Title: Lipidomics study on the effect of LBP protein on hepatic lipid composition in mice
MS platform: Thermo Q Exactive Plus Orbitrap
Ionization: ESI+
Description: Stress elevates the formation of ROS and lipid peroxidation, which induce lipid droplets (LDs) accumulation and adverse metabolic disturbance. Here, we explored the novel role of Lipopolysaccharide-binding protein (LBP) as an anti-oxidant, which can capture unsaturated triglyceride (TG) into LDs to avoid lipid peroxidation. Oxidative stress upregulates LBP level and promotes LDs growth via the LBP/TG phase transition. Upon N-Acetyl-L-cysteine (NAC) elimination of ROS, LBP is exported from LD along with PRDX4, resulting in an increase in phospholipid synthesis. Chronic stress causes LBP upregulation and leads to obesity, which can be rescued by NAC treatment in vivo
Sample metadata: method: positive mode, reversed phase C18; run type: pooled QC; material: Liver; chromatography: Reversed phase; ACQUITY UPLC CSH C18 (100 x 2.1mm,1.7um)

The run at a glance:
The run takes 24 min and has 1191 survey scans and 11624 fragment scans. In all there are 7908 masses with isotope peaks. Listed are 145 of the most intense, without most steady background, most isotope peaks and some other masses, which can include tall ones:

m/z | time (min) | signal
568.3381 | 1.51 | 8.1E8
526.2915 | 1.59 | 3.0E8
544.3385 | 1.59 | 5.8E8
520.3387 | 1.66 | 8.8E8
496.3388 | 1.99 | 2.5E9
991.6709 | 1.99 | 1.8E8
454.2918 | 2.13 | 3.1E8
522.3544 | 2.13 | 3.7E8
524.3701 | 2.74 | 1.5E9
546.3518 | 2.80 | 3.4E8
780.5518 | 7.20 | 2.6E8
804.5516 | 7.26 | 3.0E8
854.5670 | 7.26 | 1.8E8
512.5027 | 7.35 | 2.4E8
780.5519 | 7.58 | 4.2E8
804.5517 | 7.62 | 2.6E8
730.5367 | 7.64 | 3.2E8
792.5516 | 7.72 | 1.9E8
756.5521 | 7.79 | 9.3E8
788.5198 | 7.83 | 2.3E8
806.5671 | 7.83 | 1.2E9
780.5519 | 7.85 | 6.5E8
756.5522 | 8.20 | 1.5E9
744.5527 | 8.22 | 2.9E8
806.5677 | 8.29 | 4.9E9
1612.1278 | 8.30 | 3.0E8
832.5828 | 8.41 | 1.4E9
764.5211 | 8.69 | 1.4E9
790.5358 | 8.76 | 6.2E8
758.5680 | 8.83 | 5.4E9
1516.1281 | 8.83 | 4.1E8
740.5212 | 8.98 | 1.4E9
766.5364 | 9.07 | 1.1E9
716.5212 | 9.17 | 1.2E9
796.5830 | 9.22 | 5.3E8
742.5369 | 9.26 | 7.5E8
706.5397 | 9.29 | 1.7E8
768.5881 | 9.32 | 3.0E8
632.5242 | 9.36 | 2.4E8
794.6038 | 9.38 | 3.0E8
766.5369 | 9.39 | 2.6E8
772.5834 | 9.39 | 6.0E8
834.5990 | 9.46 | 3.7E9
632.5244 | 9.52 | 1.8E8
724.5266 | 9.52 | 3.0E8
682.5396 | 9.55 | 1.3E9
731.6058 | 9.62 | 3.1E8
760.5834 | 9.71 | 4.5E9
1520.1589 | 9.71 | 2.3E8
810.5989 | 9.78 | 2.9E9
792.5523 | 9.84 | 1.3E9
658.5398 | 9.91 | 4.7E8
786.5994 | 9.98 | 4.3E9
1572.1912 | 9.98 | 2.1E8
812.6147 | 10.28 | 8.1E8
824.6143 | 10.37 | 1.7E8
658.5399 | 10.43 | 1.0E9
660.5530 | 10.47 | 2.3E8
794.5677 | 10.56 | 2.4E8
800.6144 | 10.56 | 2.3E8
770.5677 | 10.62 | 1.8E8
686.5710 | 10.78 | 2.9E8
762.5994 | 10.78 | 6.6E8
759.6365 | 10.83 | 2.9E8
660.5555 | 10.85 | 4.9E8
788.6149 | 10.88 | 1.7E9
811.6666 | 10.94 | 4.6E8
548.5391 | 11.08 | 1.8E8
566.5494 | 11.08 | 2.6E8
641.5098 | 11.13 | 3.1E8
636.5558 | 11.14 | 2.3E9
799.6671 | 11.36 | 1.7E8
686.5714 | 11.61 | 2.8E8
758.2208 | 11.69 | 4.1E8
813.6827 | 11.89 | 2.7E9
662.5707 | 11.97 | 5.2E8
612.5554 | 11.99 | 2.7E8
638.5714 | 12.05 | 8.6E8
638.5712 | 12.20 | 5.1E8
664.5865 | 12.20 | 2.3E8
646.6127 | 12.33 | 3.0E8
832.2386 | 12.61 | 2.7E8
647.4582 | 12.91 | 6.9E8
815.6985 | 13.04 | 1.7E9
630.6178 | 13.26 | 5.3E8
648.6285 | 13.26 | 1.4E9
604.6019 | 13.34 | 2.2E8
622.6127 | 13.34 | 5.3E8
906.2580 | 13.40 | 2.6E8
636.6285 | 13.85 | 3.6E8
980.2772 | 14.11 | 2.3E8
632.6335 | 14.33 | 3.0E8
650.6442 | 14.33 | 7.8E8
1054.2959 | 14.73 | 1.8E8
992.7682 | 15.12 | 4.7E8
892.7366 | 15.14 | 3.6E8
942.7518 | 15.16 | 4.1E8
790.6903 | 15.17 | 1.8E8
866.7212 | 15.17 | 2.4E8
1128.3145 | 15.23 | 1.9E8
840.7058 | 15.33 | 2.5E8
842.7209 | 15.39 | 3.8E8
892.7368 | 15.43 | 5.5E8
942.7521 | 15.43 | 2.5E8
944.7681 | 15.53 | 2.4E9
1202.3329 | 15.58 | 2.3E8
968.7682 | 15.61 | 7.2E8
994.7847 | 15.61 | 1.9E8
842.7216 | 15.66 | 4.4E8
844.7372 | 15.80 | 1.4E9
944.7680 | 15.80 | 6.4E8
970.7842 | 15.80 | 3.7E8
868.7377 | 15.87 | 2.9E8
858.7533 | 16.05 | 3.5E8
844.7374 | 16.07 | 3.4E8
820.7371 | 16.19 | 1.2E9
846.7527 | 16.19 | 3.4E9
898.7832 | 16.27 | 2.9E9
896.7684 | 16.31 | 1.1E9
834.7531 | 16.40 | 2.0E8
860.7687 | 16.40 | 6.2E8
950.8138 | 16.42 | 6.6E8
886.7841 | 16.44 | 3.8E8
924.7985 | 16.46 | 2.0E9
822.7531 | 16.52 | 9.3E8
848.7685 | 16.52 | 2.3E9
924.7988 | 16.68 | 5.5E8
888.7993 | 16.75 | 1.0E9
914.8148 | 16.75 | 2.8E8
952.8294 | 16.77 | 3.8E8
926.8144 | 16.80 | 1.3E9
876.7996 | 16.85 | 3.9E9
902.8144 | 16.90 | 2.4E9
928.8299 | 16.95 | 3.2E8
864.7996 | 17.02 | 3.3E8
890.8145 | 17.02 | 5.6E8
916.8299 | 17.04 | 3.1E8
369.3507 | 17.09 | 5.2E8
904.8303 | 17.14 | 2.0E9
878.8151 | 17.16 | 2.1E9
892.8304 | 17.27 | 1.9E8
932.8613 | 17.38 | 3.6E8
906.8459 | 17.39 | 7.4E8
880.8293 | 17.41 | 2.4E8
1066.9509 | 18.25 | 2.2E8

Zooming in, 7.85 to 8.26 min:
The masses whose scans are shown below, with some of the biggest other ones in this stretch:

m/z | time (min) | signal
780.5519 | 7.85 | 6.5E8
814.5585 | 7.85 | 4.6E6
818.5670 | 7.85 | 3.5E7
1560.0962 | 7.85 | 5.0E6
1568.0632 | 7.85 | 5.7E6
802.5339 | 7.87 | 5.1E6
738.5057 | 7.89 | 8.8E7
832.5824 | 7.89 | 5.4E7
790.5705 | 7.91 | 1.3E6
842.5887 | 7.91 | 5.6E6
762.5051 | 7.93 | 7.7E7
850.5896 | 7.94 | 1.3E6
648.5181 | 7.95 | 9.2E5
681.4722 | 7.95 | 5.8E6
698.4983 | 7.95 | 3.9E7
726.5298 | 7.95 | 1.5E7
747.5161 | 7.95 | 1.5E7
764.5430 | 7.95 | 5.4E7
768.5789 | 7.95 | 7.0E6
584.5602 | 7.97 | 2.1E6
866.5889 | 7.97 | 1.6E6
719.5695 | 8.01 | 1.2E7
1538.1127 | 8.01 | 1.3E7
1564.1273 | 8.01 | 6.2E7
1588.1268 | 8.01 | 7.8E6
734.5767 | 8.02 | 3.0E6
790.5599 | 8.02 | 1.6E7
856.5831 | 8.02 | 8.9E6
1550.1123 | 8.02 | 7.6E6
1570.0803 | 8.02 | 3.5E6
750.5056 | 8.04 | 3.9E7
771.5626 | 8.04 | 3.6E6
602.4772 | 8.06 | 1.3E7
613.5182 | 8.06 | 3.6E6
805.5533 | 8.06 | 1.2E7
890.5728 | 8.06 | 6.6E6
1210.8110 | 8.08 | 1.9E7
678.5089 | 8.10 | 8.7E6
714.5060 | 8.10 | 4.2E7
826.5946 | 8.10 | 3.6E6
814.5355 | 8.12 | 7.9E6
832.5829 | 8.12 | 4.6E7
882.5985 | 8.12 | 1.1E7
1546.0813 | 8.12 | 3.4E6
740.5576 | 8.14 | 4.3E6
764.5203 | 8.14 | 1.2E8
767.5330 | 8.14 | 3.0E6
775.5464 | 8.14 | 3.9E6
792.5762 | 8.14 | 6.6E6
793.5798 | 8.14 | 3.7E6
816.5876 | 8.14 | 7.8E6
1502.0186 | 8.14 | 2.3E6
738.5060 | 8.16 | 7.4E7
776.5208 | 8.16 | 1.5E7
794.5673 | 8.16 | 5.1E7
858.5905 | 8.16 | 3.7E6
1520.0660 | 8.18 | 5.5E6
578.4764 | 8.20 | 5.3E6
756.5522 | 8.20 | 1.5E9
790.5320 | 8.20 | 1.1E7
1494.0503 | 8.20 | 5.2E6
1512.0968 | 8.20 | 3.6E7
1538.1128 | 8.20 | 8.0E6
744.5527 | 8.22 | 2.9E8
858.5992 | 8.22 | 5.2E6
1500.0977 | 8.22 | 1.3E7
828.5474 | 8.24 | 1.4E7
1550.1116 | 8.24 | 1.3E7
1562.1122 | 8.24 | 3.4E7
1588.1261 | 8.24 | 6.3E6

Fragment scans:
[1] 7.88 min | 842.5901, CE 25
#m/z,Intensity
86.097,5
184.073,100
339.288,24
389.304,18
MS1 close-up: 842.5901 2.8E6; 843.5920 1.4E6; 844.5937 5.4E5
Ion C46H85NO10P+, likely [M+H]+ of C46H84NO10P; structure open. Confidence 0.83. Likely class: Glycerophospholipids.
Peak formulas, by exact mass:
- m/z 184.073 C5H15NO4P+
- m/z 86.097 C5H12N+

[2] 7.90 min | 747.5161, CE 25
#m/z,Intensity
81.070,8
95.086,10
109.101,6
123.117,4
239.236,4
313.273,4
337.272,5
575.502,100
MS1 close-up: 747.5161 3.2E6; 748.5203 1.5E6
Ion formula C40H76O10P+; adduct and structure open.

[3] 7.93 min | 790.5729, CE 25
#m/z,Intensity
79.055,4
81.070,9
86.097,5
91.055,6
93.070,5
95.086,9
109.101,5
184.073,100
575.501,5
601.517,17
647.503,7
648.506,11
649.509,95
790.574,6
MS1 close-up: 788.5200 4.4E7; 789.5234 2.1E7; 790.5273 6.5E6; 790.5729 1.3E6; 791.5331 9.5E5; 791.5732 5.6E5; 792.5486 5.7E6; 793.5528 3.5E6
Ion formula probably C46H81NO7P+. This spectrum alone may not be enough to confirm it. Confidence 0.64. The spectrum may be mixed.
Peak formulas, by exact mass:
- m/z 790.574 C46H81NO7P+ precursor
- m/z 649.509 C42H67NO4+•
- m/z 184.073 C5H15NO4P+
- m/z 109.101 C8H13+
- m/z 95.086 C7H11+
- m/z 93.070 C7H9+
- m/z 91.055 C7H7+
- m/z 86.097 C5H12N+
- m/z 81.070 C6H9+
- m/z 79.055 C6H7+

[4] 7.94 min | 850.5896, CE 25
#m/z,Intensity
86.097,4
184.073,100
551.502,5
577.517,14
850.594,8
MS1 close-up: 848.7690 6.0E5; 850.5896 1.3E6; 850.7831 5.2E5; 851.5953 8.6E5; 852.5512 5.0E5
Ion C48H85NO9P+, likely [M+H]+ of C48H84NO9P; structure open. Confidence 0.87. Likely class: Glycerophospholipids.
Peak formulas, by exact mass:
- m/z 850.594 C48H85NO9P+ precursor
- m/z 184.073 C5H15NO4P+
- m/z 86.097 C5H12N+

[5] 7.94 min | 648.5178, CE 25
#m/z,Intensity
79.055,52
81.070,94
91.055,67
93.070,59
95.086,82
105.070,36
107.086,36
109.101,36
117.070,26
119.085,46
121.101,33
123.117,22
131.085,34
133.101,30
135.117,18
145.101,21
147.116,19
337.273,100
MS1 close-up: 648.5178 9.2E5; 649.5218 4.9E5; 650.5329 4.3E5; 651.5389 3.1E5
Ion formula probably C39H70NO6+. Confidence 0.75.
Peak formulas, by exact mass:
- m/z 147.116 C11H15+
- m/z 145.101 C11H13+
- m/z 135.117 C10H15+
- m/z 133.101 C10H13+
- m/z 131.085 C10H11+
- m/z 123.117 C9H15+
- m/z 121.101 C9H13+
- m/z 119.085 C9H11+
- m/z 117.070 C9H9+
- m/z 109.101 C8H13+
- m/z 107.086 C8H11+
- m/z 105.070 C8H9+
- m/z 95.086 C7H11+
- m/z 93.070 C7H9+
- m/z 91.055 C7H7+
- m/z 81.070 C6H9+
- m/z 79.055 C6H7+

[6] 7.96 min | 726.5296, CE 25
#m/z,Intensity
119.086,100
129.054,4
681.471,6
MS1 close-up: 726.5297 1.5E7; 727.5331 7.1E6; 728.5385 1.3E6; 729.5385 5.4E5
Ranked ion formulas (unconfirmed): C44H72NO7+ 0.88. Top candidate: [M+H]+ of C44H71NO7. If C44H72NO7+: fragment formulas: 681.471 C42H65O7+, 129.054 C6H9O3+, 119.086 C9H11+.

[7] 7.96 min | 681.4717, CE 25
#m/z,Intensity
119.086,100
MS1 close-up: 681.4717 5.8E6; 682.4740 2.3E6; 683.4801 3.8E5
Ion formula probably C42H65O7+. This ion alone may not settle the call. Confidence 0.71.
Peak formulas, by exact mass:
- m/z 119.086 C9H11+

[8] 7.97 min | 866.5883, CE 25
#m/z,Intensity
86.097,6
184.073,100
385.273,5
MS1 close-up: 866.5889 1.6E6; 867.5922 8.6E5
A weak lead: PC 40:6;O2, C48H84NO10P, [M+H]+. Confidence 0.67.
Peak formulas, by exact mass:
- m/z 184.073 C5H15NO4P+
- m/z 86.097 C5H12N+

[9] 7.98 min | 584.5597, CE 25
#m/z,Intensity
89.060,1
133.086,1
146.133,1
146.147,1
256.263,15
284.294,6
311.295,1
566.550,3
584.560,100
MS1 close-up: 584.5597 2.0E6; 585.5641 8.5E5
Likely the lipid Cer 36:0;O3 (C36H73NO4, [M+H]+). Confidence 0.75.
Peak formulas, by exact mass:
- m/z 584.560 C36H74NO4+ precursor
- m/z 566.550 C36H72NO3+ loss of H2O
- m/z 311.295 C20H39O2+
- m/z 256.263 C16H34NO+

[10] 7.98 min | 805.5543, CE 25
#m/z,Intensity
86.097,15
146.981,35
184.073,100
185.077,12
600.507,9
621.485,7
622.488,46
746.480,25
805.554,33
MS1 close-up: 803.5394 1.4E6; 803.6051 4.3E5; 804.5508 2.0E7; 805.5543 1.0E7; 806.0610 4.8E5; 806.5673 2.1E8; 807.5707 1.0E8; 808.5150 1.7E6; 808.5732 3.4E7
Likely the lipid PC 38:7 (C46H78NO8P, [M+H]+). The selected precursor is its M+1 isotope peak. Confidence 0.88.

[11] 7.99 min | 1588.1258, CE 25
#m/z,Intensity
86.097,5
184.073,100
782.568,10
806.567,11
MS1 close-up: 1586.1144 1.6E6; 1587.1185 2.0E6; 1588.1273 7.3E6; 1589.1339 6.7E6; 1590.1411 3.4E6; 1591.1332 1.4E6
Ion formula probably C90H161N2O16P2+.
Peak formulas, by exact mass:
- m/z 184.073 C5H15NO4P+
- m/z 86.097 C5H12N+

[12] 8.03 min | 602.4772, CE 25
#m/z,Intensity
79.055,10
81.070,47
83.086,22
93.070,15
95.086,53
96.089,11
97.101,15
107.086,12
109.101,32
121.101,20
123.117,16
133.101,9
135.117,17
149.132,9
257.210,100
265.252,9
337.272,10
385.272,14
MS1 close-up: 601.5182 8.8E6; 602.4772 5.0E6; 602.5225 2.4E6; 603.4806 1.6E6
Ion formula C37H64NO5+; adduct and structure open. Confidence 0.94. Likely class: Glycerolipids.
Peak formulas, by exact mass:
- m/z 265.252 C18H33O+
- m/z 149.132 C11H17+
- m/z 135.117 C10H15+
- m/z 133.101 C10H13+
- m/z 123.117 C9H15+
- m/z 121.101 C9H13+
- m/z 109.101 C8H13+
- m/z 107.086 C8H11+
- m/z 97.101 C7H13+
- m/z 95.086 C7H11+
- m/z 93.070 C7H9+
- m/z 83.086 C6H11+
- m/z 81.070 C6H9+
- m/z 79.055 C6H7+

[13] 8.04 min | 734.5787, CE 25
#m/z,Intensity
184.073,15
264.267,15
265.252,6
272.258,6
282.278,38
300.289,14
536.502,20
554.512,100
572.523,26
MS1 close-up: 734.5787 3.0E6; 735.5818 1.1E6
Ion formula C40H80NO10+; adduct and structure open. This scan alone may not settle the call.

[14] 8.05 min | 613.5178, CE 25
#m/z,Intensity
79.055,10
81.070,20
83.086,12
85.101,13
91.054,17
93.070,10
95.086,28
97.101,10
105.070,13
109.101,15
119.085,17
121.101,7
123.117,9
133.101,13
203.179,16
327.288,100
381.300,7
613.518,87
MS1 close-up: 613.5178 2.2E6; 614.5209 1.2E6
Ion formula C40H69O4+; adduct and structure open. Confidence 0.98. Likely class: Glycerolipids.
Peak formulas, by exact mass:
- m/z 613.518 C40H69O4+ precursor
- m/z 381.300 C23H41O4+
- m/z 203.179 C15H23+
- m/z 133.101 C10H13+
- m/z 123.117 C9H15+
- m/z 121.101 C9H13+
- m/z 119.085 C9H11+
- m/z 109.101 C8H13+
- m/z 105.070 C8H9+
- m/z 97.101 C7H13+
- m/z 95.086 C7H11+
- m/z 93.070 C7H9+
- m/z 91.054 C7H7+
- m/z 85.101 C6H13+
- m/z 83.086 C6H11+
- m/z 81.070 C6H9+
- m/z 79.055 C6H7+

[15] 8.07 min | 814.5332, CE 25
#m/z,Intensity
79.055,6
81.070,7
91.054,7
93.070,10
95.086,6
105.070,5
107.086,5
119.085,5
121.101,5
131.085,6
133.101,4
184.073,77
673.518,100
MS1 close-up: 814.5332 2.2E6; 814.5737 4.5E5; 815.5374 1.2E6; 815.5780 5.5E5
Ion formula C47H77NO8P+; adduct and structure open.

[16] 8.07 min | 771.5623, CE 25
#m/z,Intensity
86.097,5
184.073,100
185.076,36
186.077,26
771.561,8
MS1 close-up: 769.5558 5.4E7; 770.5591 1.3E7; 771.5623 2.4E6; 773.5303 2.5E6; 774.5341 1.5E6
Likely the lipid PC 34:4 (C42H76NO8P, [M+NH4]+). Confidence 0.77.
Peak formulas, by exact mass:
- m/z 771.561 C42H80N2O8P+ precursor
- m/z 184.073 C5H15NO4P+
- m/z 86.097 C5H12N+

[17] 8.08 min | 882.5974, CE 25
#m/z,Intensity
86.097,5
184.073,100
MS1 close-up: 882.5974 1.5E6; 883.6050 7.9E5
Likely the lipid PC 44:10 (C52H84NO8P, [M+H]+). Confidence 0.89.
Peak formulas, by exact mass:
- m/z 184.073 C5H15NO4P+
- m/z 86.097 C5H12N+

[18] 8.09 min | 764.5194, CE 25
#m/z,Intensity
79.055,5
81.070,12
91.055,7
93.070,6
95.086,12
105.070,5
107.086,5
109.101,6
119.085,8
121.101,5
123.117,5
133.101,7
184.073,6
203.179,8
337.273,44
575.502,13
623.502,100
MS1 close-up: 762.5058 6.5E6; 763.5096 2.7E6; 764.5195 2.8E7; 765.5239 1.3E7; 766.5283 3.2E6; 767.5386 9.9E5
Ion formula C43H75NO8P+; adduct and structure open.

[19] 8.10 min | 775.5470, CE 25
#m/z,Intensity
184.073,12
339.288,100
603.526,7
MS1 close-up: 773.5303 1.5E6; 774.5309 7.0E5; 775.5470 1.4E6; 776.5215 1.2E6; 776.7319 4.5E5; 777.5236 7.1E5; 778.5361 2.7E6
Ion formula probably C42H80O10P+.

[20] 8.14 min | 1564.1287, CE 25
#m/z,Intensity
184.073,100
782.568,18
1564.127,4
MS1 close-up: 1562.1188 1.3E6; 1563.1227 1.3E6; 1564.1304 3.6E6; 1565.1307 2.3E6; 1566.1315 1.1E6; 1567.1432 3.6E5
Likely the lipid PC 36:4 (C44H80NO8P, [2M+H]+). This ion alone may not settle the call. Confidence 0.85.
Peak formulas, by exact mass:
- m/z 1564.127 C88H161N2O16P2+ precursor
- m/z 184.073 C5H15NO4P+

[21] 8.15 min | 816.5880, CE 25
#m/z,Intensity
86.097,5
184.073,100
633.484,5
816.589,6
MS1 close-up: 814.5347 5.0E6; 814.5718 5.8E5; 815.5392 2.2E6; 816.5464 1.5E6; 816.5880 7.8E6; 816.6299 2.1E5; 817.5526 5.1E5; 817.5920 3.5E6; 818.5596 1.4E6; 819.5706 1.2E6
Ion formula probably C46H84NNaO7P+. Confidence 0.57. Likely class: Glycerophospholipids.
Peak formulas, by exact mass:
- m/z 816.589 C46H84NNaO7P+ precursor
- m/z 86.097 C5H12N+

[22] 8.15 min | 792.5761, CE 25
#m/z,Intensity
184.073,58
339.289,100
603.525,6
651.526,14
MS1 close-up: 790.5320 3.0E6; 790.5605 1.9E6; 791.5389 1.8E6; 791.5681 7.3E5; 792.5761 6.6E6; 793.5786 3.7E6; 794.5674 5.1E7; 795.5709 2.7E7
Ion formula C42H83NO10P+; adduct and structure open.

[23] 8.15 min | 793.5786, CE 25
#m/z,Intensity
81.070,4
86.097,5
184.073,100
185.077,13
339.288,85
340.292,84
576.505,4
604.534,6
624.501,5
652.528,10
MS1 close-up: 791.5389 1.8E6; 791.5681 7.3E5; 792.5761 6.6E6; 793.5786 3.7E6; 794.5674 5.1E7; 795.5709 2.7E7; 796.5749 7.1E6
Ion formula C42H83NO10P+; adduct and structure open. The selected precursor is its M+1 isotope peak.

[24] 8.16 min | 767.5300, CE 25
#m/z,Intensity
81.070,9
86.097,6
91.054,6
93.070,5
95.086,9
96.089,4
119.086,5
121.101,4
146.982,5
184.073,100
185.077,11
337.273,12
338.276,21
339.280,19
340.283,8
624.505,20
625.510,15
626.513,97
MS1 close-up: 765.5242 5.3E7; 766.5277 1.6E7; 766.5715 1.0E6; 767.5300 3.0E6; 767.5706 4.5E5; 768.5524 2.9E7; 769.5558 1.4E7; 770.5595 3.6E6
Ion formula probably C42H76N2O8P+. This ion alone may not settle the call. Confidence 0.89.
Peak formulas, by exact mass:
- m/z 339.280 C23H35N2+
- m/z 337.273 C21H37O3+
- m/z 184.073 C5H15NO4P+
- m/z 121.101 C9H13+
- m/z 119.086 C9H11+
- m/z 95.086 C7H11+
- m/z 93.070 C7H9+
- m/z 91.054 C7H7+
- m/z 86.097 C5H12N+
- m/z 81.070 C6H9+

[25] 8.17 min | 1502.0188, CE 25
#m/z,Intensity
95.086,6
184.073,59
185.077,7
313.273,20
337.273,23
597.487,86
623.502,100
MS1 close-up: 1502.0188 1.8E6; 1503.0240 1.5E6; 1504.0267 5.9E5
Ion formula probably C82H148N2NaO16P2+. This ion alone may not settle the call. Some main peaks are unassigned, so the spectrum may be mixed.

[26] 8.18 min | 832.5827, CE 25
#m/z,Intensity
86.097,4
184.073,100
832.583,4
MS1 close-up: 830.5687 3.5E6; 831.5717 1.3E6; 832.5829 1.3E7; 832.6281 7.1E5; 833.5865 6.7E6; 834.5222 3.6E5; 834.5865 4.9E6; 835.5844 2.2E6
Ion C48H83NO8P+, likely [M+H]+ of C48H82NO8P; structure open. Confidence 0.99. Likely class: Glycerophospholipids.
Peak formulas, by exact mass:
- m/z 832.583 C48H83NO8P+ precursor
- m/z 184.073 C5H15NO4P+
- m/z 86.097 C5H12N+

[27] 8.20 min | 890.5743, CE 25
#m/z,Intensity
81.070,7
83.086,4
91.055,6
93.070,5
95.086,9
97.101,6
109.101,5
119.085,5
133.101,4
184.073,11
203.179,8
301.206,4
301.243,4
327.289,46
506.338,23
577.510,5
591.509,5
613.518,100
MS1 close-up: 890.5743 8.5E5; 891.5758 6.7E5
Lipid: PI 37:4 (C46H81O13P, [M+NH4]+). Sum composition; the individual chains are not resolved.
Peak formulas, by exact mass:
- m/z 613.518 C40H69O4+
- m/z 327.289 C20H39O3+
- m/z 133.101 C10H13+
- m/z 119.085 C9H11+
- m/z 109.101 C8H13+
- m/z 97.101 C7H13+
- m/z 95.086 C7H11+
- m/z 93.070 C7H9+
- m/z 91.055 C7H7+
- m/z 83.086 C6H11+
- m/z 81.070 C6H9+

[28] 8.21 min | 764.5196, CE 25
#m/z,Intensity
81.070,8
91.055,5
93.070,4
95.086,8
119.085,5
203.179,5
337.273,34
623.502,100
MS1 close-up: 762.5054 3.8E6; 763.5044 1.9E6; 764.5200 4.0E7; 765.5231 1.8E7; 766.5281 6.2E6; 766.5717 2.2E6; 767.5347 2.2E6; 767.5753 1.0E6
PE 38:6, C43H74NO8P, [M+H]+; phosphatidylethanolamine by its class-specific fragments. Sum composition; the individual chains are not resolved.
Peak formulas, by exact mass:
- m/z 203.179 C15H23+
- m/z 119.085 C9H11+
- m/z 95.086 C7H11+
- m/z 93.070 C7H9+
- m/z 91.055 C7H7+
- m/z 81.070 C6H9+

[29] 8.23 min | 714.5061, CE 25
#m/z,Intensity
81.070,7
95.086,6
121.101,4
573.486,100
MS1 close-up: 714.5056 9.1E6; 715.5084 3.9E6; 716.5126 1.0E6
[M+H]+ of PE 34:3, C39H72NO8P (rule-based lipid annotation). Sum composition; the individual chains are not resolved.
Peak formulas, by exact mass:
- m/z 121.101 C9H13+
- m/z 95.086 C7H11+
- m/z 81.070 C6H9+

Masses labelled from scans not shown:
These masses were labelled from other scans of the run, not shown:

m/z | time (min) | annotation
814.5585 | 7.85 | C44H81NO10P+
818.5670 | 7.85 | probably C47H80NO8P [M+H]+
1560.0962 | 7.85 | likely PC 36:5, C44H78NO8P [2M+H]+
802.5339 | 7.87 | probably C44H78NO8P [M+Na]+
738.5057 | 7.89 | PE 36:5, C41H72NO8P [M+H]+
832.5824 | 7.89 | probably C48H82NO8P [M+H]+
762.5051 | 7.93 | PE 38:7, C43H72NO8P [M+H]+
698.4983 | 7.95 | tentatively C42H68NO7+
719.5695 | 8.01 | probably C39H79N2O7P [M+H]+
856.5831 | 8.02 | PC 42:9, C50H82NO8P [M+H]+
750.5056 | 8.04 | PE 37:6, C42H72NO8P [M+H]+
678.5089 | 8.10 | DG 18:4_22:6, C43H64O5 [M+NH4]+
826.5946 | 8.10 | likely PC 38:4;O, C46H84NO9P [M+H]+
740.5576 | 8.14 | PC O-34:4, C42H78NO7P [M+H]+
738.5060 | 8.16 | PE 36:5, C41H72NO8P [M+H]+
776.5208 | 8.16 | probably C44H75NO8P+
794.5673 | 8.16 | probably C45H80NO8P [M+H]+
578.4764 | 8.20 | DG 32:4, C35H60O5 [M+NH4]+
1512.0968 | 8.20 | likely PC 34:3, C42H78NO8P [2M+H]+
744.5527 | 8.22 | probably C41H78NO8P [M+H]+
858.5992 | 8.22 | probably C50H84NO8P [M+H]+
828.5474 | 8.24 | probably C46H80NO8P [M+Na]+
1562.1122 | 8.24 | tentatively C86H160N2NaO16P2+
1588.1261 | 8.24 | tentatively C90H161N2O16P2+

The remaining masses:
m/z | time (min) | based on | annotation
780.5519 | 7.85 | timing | probably [M+H]+ of the molecule that gives 1560.0962 (likely PC 36:5)
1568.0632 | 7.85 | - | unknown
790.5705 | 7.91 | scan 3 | tentatively C46H81NO7P+ (the spectrum may be mixed)
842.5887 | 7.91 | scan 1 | probably C46H84NO10P [M+H]+
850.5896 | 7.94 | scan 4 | probably C48H84NO9P [M+H]+
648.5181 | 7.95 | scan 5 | tentatively C39H70NO6+
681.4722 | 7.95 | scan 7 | tentatively C42H65O7+
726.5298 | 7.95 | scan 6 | unknown
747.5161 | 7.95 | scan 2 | probably C40H76O10P+
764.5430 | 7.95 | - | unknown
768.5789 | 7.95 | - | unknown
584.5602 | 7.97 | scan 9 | likely Cer 36:0;O3, C36H73NO4 [M+H]+
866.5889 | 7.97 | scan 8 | tentatively PC 40:6;O2, C48H84NO10P [M+H]+
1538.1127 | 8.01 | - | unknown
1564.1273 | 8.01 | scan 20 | likely PC 36:4, C44H80NO8P [2M+H]+
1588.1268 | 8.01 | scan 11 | tentatively C90H161N2O16P2+
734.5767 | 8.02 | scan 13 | probably C40H80NO10+
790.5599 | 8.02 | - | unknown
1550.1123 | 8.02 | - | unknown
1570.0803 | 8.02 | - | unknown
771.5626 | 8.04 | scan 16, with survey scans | probably an isotope peak of 768.5524, and not the ion that its scan alone suggests
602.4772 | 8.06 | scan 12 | C37H64NO5+
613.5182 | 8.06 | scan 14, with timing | C40H69O4+, probably an in-source fragment of the molecule that gives 890.5728 (PI 37:4)
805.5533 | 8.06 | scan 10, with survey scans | probably an isotope peak of 804.5500
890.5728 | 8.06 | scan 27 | PI 37:4, C46H81O13P [M+NH4]+
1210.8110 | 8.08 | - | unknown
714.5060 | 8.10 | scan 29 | PE 34:3, C39H72NO8P [M+H]+
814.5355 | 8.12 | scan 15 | probably C47H77NO8P+
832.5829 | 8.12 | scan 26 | probably C48H82NO8P [M+H]+
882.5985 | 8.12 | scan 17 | likely PC 44:10, C52H84NO8P [M+H]+
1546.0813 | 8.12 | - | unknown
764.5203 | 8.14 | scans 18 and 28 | PE 38:6, C43H74NO8P [M+H]+
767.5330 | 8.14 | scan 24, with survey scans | probably an isotope peak of 764.5203, and not the ion that its scan alone suggests
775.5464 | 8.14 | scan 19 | tentatively C42H80O10P+
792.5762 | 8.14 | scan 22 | probably C42H83NO10P+
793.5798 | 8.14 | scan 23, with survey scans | probably an isotope peak of 792.5762
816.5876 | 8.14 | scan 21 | tentatively C46H84NNaO7P+
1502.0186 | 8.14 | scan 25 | tentatively C82H148N2NaO16P2+ (the spectrum may be mixed)
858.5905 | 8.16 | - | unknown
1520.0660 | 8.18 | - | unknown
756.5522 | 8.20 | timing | probably [M+H]+ of the molecule that gives 1512.0968 (likely PC 34:3)
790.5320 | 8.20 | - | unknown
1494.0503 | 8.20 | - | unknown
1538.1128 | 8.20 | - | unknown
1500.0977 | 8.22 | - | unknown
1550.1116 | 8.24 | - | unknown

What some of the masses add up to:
- At 7.85 min, 2 masses probably come from one molecule, likely PC 36:5 (C44H78NO8P): 1560.0962 [2M+H]+ and 780.5519 [M+H]+.
- At 8.06 min, 2 masses probably come from one molecule, PI 37:4 (C46H81O13P): 890.5728 [M+NH4]+ and 613.5182 fragment.
- At 8.20 min, 2 masses probably come from one molecule, likely PC 34:3 (C42H78NO8P): 1512.0968 [2M+H]+ and 756.5522 [M+H]+.